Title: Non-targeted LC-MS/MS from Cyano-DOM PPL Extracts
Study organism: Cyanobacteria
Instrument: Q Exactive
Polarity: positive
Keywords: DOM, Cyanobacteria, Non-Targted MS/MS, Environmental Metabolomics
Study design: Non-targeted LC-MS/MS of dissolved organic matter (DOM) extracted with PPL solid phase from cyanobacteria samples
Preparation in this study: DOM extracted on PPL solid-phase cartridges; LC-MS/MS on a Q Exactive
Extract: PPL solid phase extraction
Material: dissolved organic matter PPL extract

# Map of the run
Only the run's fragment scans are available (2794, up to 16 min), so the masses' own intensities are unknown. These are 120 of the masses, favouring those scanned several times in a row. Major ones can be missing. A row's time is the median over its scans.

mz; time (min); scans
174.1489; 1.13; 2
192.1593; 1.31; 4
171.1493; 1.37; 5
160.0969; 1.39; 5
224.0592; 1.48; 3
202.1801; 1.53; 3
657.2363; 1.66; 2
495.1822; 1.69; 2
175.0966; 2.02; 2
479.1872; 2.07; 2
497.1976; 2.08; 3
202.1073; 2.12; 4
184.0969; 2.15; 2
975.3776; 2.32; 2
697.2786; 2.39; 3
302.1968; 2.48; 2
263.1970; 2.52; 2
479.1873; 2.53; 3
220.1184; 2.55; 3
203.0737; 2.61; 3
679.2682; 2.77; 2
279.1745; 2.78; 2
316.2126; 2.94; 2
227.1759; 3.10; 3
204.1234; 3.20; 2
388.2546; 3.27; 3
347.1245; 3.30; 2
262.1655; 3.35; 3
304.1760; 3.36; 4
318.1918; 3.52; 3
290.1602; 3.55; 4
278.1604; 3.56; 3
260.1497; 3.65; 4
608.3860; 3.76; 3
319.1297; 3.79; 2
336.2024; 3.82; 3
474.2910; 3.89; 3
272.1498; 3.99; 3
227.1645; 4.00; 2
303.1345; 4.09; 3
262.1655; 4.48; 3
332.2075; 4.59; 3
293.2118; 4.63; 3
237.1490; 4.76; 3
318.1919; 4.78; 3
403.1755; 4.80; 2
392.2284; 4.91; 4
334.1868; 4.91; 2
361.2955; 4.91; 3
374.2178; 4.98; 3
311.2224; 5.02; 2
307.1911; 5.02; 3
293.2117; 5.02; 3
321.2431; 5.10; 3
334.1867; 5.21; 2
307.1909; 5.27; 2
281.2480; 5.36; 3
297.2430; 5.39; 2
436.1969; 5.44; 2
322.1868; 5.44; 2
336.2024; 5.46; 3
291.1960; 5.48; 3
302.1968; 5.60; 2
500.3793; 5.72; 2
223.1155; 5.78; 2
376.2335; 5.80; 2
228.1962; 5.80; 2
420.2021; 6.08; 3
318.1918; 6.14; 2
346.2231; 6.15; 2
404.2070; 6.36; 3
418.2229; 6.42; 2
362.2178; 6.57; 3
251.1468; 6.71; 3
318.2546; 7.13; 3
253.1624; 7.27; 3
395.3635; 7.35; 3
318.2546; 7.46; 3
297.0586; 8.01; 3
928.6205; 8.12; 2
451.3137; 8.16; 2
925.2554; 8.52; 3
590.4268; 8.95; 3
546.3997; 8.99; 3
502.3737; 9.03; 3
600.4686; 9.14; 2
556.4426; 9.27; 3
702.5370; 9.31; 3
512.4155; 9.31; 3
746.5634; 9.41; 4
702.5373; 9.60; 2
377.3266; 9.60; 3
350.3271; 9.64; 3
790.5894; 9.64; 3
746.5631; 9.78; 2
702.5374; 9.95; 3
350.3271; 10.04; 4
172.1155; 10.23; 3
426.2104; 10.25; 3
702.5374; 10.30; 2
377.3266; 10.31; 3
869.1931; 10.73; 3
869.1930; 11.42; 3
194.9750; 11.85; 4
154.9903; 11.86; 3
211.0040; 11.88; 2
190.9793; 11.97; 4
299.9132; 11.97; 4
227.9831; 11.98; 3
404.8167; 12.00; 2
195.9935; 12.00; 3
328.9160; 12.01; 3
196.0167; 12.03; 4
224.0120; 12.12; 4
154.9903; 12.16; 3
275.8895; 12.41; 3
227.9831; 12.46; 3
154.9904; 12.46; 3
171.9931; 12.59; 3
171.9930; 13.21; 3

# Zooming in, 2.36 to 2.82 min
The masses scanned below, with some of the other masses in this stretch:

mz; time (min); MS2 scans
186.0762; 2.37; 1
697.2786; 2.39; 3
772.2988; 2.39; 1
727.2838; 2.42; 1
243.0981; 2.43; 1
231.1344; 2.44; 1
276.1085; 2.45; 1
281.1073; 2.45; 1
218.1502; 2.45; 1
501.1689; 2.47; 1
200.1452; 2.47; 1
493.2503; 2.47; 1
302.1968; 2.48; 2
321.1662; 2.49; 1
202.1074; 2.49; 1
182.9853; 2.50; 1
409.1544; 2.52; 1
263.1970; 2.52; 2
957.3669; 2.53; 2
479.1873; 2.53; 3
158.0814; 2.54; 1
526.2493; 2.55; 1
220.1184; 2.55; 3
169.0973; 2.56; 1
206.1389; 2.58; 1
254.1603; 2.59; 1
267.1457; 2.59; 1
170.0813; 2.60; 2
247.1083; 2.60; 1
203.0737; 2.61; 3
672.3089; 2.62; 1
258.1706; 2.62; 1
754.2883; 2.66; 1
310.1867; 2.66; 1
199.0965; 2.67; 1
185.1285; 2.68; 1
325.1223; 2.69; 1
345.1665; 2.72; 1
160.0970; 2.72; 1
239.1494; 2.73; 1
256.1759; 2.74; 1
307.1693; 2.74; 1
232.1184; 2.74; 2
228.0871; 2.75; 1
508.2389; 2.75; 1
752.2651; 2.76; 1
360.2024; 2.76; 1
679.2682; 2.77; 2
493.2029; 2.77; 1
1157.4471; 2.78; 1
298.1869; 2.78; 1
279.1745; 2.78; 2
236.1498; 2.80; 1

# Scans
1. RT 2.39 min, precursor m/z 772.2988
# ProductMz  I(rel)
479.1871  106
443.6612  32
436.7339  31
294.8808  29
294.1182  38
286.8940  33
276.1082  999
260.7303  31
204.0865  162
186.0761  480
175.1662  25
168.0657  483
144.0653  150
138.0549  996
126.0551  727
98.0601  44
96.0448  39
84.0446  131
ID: Likely formula C30H49N3O20 ([M+H]+, ion C30H50N3O20+). Confidence 0.85. Class: Organooxygen compounds.
Structure candidates for C30H49N3O20 [M+H]+, most likely first:
  CC(=O)NC1C(OC2C(CO)OC(O)C(NC(C)=O)C2OC(C)C(=O)O)OC(CO)C(OC2OC(CO)C(O)C(OC(C)C(=O)O)C2NC(C)=O)C1O, p=47%
  CC(=O)NC1C(OC2C(CO)OC(OC3C(CO)OC(O)C(NC(C)=O)C3OC(C)C(=O)O)C(NC(C)=O)C2OC(C)C(=O)O)OC(CO)C(O)C1O (in silico), p=4%
  other, p=49%

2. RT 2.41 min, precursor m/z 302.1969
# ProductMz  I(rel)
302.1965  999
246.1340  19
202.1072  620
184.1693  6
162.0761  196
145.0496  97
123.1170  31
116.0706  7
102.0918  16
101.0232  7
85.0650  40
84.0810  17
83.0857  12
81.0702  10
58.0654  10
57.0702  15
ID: Likely CC1(C)CC(O)CC(C)(C)N1CCOC(=O)CCC(=O)O (C15H27NO5, [M+H]+). Confidence 0.73.
Structure candidates for C15H27NO5 [M+H]+, most likely first:
  CC1(C)CC(O)CC(C)(C)N1CCOC(=O)CCC(=O)O, p=73%
  other, p=27%

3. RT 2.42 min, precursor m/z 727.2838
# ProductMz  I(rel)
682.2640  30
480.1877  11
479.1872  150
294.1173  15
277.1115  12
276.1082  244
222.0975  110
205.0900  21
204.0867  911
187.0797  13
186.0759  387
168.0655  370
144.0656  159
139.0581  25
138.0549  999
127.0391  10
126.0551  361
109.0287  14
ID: Small ions: 144.0656 C6H10NO3+, 126.0551 C6H8NO2+.

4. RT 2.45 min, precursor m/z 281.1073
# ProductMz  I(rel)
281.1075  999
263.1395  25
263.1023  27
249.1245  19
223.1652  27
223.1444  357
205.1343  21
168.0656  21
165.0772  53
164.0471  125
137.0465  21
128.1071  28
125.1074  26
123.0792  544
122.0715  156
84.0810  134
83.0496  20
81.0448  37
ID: Tentative composition C12H17N4O2S+. Confidence 0.61.
Structure candidates for C12H16N4O2S [M+H]+, most likely first:
  Cc1ncc(Cn2c(C)c(CCO)sc2=O)c(N)n1, p=18%
  other, p=82%

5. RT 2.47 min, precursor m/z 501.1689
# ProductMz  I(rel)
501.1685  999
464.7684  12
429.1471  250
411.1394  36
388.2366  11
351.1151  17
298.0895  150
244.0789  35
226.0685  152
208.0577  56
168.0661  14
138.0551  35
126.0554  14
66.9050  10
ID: Precursor loses C8H13NO5 to 298.0895. Likely (NAG)(anNAM)-None, CC(=O)NC1C(OC2C3COC(O3)C(NC(C)=O)C2OC(C)C(=O)O)OC(CO)C(O)C1O (C19H30N2O12, [M+Na]+). Confidence 0.77.
Structure candidates for C19H30N2O12 [M+Na]+, most likely first:
  (NAG)(anNAM)-None, CC(=O)NC1C(OC2C3COC(O3)C(NC(C)=O)C2OC(C)C(=O)O)OC(CO)C(O)C1O, p=77%
  other, p=23%

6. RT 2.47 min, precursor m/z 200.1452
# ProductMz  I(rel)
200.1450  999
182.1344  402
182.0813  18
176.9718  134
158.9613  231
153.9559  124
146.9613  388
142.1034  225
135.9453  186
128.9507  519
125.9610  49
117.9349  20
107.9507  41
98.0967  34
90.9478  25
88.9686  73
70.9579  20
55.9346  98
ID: Precursor loses H2O to 182.1344. Small ions: 98.0967 C6H12N+.

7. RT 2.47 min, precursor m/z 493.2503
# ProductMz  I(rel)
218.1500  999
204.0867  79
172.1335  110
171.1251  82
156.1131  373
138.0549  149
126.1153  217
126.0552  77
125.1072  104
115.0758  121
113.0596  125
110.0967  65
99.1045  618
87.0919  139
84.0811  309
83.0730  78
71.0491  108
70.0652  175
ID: Small ions: 156.1131 C7H14N3O+, 115.0758 C6H11O2+, 87.0919 C4H11N2+, 84.0811 C5H10N+, 70.0652 C4H8N+. Possible markers: 84.0811 (lysine or pipecolate immonium), 70.0652 (proline immonium).

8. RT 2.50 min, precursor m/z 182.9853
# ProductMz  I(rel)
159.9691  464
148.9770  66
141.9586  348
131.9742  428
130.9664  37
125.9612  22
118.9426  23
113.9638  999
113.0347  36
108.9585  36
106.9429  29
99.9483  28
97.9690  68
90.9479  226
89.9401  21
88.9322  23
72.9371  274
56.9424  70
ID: Likely inorganic or metal-containing ion. Confidence 0.80.

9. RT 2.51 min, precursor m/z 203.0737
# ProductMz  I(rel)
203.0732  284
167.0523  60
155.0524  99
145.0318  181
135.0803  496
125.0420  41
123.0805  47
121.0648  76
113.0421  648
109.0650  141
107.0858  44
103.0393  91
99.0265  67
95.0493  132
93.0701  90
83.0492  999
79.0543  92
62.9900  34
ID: Small ions: 109.0650 C7H9O+, 103.0393 C4H7O3+, 95.0493 C6H7O+, 83.0492 C5H7O+, 79.0543 C6H7+. Formula candidates: C9H15O3S+ 0.89.

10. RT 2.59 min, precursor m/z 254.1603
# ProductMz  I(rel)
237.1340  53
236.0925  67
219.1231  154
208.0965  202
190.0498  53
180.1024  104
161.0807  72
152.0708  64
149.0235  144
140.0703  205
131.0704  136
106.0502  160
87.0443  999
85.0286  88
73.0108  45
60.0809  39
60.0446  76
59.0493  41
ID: The ion is C10H24NO6+. Confidence 0.99.

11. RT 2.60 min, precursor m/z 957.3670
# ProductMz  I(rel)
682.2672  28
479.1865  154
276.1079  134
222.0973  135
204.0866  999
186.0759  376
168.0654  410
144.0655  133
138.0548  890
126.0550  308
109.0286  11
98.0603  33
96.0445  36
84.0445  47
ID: The ion is C38H61N4O24+. Confidence 0.90. Class: Organooxygen compounds.
Structure candidates, most likely first:
  CC(=O)NC1C(OC2C(CO)OC(OC3C(CO)OC(OC4C5COC(O5)C(NC(C)=O)C4OC(C)C(=O)O)C(NC(C)=O)C3O)C(NC(C)=O)C2OC(C)C(=O)O)OC(CO)C(O)C1O as [M+H]+, p=27%
  opyranose, CC(=O)NC1C(OC2C(CO)OC(OC3C(CO)OC(OC4C(CO)OC(O)C(NC(C)=O)C4OC(C)C(=O)O)C(NC(C)=O)C3O)C(NC(C)=O)C2OC(C)C(=O)O)OC(CO)C(O)C1O as [M+H-H2O]+, p=11%
  CC(=O)NC1C(O)OC(CO)C(OC2OC(CO)C(OC3OC(CO)C(OC4OC(CO)C(O)C(OC(C)C(=O)O)C4NC(C)=O)C(O)C3NC(C)=O)C(OC(C)C(=O)O)C2NC(C)=O)C1O as [M+H-H2O]+, p=8%
  other, p=54%

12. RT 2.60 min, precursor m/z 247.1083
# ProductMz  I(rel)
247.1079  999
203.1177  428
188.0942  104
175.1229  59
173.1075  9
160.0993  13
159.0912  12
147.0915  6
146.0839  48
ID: Likely formula C13H14N2O3 ([M+H]+, ion C13H15N2O3+). Confidence 0.97.
Structure candidates for C13H14N2O3 [M+H]+, most likely first:
  CCC1(O)C(=O)OCc2cn3cc(C)nc3cc21 (in silico), p=19%
  other, p=81%

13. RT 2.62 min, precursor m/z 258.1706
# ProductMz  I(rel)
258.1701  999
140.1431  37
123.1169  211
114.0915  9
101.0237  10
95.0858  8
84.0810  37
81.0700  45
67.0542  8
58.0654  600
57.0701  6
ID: The ion is C13H24NO4+. Confidence 1.00.

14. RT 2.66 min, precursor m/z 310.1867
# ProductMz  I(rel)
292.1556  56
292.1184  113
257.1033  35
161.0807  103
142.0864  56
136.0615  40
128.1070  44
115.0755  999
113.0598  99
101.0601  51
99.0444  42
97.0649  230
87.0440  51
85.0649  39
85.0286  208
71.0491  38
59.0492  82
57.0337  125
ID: Likely formula C13H24O7 ([M+NH4]+, ion C13H28NO7+). Confidence 0.94.
Structure candidates for C13H24O7 [M+NH4]+, most likely first:
  COC1CC(OC2C(O)CC(O)OC2C)OC(C)C1O, p=8%
  COC1C(O)C(C)OC(OC2CCC(O)C(C)O2)C1O (in silico), p=6%
  COC1OC(C)C(O)C(OC2CCC(O)C(C)O2)C1O, p=5%
  COC1C(O)OC(C)C(O)C1OC1CCC(O)C(C)O1 (in silico), p=3%
  other, p=78%

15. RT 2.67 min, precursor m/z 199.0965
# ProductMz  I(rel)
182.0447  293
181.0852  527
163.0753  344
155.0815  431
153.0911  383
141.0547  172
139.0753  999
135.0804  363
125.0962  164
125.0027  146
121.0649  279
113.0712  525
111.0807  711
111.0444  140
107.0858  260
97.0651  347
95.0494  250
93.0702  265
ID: The ion is C10H15O4+. Confidence 1.00.

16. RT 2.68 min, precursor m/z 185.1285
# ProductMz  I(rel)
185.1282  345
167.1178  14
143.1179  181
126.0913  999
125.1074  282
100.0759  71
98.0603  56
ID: The ion is C9H17N2O2+. Confidence 1.00. Class: Pyrrolidines.

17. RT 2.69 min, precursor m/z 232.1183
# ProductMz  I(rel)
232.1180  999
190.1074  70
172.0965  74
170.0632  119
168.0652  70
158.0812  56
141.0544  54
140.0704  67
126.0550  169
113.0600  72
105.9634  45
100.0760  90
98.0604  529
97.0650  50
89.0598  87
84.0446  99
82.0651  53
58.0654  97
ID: The ion is C10H18NO5+. Confidence 0.99.

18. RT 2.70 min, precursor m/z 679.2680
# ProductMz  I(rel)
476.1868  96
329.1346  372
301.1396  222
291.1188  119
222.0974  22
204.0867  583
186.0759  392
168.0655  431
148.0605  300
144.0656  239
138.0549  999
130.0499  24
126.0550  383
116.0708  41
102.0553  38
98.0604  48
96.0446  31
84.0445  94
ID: Neutral formula C27H42N4O16 ([M+H]+); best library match (NAG)(anNAM)-Ae, SMILES CC(=O)NC1C(OC2C3COC(O3)C(NC(C)=O)C2OC(C)C(=O)NC(C)C(=O)NC(CCC(=O)O)C(=O)O)OC(CO)C(O)C1O.

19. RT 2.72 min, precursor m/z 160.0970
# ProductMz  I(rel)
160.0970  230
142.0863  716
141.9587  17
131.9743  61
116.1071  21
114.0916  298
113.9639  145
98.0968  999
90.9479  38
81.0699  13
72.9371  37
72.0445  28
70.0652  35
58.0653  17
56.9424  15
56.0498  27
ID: Likely formula C7H13NO3 ([M+H]+, ion C7H14NO3+). Confidence 0.91.
Structure candidates for C7H13NO3 [M+H]+, most likely first:
  7-amino-3-oxoheptanoic acid, NCCCCC(=O)CC(=O)O, p=10%
  other, p=90%

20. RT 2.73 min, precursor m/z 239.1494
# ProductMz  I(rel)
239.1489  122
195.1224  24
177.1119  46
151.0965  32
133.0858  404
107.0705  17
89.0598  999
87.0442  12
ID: The ion is C10H23O6+. Possibly formed in the source. Confidence 1.00.

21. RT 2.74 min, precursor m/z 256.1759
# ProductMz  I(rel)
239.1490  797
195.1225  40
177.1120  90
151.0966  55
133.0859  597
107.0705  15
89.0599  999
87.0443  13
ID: [M+NH4]+ of C10H22O6: pentaethylene glycol, OCCOCCOCCOCCOCCO. Confidence 0.91. Class: Organooxygen compounds.
Structure candidates for C10H22O6 [M+NH4]+, most likely first:
  pentaethylene glycol, OCCOCCOCCOCCOCCO, p=91%
  other, p=9%

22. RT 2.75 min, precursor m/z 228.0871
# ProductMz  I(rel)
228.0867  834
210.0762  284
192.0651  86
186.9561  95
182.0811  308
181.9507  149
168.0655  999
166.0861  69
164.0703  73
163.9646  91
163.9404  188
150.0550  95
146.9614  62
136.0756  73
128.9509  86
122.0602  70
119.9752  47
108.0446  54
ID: Likely formula C10H13NO5 ([M+H]+, ion C10H14NO5+). Confidence 0.91.
Structure candidates for C10H13NO5 [M+H]+, most likely first:
  O=C(O)CCc1c[nH]c(CO)c1CC(=O)O, p=7%
  2-[(3-oxocyclohexen-1-yl)amino]butanedioic acid, O=C(O)CC(NC1=CC(=O)CCC1)C(=O)O, p=4%
  other, p=89%

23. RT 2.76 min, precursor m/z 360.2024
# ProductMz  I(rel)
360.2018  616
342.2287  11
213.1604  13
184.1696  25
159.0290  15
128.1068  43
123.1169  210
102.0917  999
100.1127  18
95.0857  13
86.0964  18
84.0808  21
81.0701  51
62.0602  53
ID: The ion is C17H30NO7+. Confidence 0.97.

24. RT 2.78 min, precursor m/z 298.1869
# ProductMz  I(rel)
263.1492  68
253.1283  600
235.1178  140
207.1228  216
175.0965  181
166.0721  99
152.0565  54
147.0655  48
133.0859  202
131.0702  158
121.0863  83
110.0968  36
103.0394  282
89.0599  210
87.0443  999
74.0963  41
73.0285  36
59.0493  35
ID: Likely formula C12H24O7 ([M+NH4]+, ion C12H28NO7+). Confidence 0.93. Class: Carboxylic acids and derivatives.
Structure candidates for C12H24O7 [M+NH4]+, most likely first:
  CCOC(=O)COCCOCCOCCOCCO, p=48%
  other, p=52%

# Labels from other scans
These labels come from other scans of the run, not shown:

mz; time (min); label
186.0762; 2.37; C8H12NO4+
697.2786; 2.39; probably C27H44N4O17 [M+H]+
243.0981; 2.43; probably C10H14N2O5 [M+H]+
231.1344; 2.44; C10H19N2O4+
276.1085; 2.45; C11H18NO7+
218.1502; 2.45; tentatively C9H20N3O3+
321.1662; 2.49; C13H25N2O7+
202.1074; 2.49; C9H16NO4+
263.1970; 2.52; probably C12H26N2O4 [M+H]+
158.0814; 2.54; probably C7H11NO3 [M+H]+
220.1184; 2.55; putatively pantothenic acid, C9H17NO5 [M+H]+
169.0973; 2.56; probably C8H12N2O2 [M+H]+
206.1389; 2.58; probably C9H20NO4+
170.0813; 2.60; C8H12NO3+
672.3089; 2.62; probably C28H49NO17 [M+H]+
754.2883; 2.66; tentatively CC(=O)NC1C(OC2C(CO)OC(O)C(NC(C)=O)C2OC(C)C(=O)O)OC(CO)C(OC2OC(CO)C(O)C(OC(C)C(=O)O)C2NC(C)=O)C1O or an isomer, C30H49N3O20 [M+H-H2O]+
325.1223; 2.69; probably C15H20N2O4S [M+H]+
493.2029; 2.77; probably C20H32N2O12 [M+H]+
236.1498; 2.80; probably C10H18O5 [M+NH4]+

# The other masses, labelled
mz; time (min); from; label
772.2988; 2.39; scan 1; probably C30H49N3O20 [M+H]+
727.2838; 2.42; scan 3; unlabelled
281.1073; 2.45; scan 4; tentatively C12H17N4O2S+
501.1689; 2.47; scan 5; likely (NAG)(anNAM)-None, C19H30N2O12 [M+Na]+
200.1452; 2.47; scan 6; unlabelled
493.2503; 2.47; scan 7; unlabelled
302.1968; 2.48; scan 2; likely CC1(C)CC(O)CC(C)(C)N1CCOC(=O)CCC(=O)O, C15H27NO5 [M+H]+, usually a lab contaminant
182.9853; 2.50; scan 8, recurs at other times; probably an inorganic or metal-containing ion (perhaps background, or a peak's tail)
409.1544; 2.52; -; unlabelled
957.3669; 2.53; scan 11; C38H61N4O24+
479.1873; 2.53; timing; probably [M+H]+ of the molecule that gives 501.1689 (likely (NAG)(anNAM)-None)
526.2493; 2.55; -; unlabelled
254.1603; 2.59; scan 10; C10H24NO6+
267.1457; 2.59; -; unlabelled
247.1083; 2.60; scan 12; probably C13H14N2O3 [M+H]+
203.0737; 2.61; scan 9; unlabelled
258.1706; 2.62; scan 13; C13H24NO4+
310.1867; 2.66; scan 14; probably C13H24O7 [M+NH4]+
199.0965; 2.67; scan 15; C10H15O4+
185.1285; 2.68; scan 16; C9H17N2O2+
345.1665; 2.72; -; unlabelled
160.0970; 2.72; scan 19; probably C7H13NO3 [M+H]+, in a PEG-type series, so probably a contaminant
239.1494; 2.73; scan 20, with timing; probably [M+H]+ of the molecule that gives 256.1759 (pentaethylene glycol), usually a lab contaminant
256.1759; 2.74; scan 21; pentaethylene glycol, C10H22O6 [M+NH4]+, usually a lab contaminant
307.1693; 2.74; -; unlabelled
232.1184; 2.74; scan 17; C10H18NO5+
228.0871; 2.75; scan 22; probably C10H13NO5 [M+H]+
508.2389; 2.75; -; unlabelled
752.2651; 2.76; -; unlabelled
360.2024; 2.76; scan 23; C17H30NO7+
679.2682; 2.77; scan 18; putatively (NAG)(anNAM)-Ae, C27H42N4O16 [M+H]+
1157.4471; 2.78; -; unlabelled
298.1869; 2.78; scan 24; probably C12H24O7 [M+NH4]+
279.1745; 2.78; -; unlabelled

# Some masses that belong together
- At 2.47 min, 2 masses probably come from one molecule, likely (NAG)(anNAM)-None (C19H30N2O12): 501.1689 [M+Na]+ and 479.1873 [M+H]+.
- At 2.74 min, 2 masses probably come from one molecule, pentaethylene glycol (C10H22O6), usually a lab contaminant: 256.1759 [M+NH4]+ and 239.1494 [M+H]+.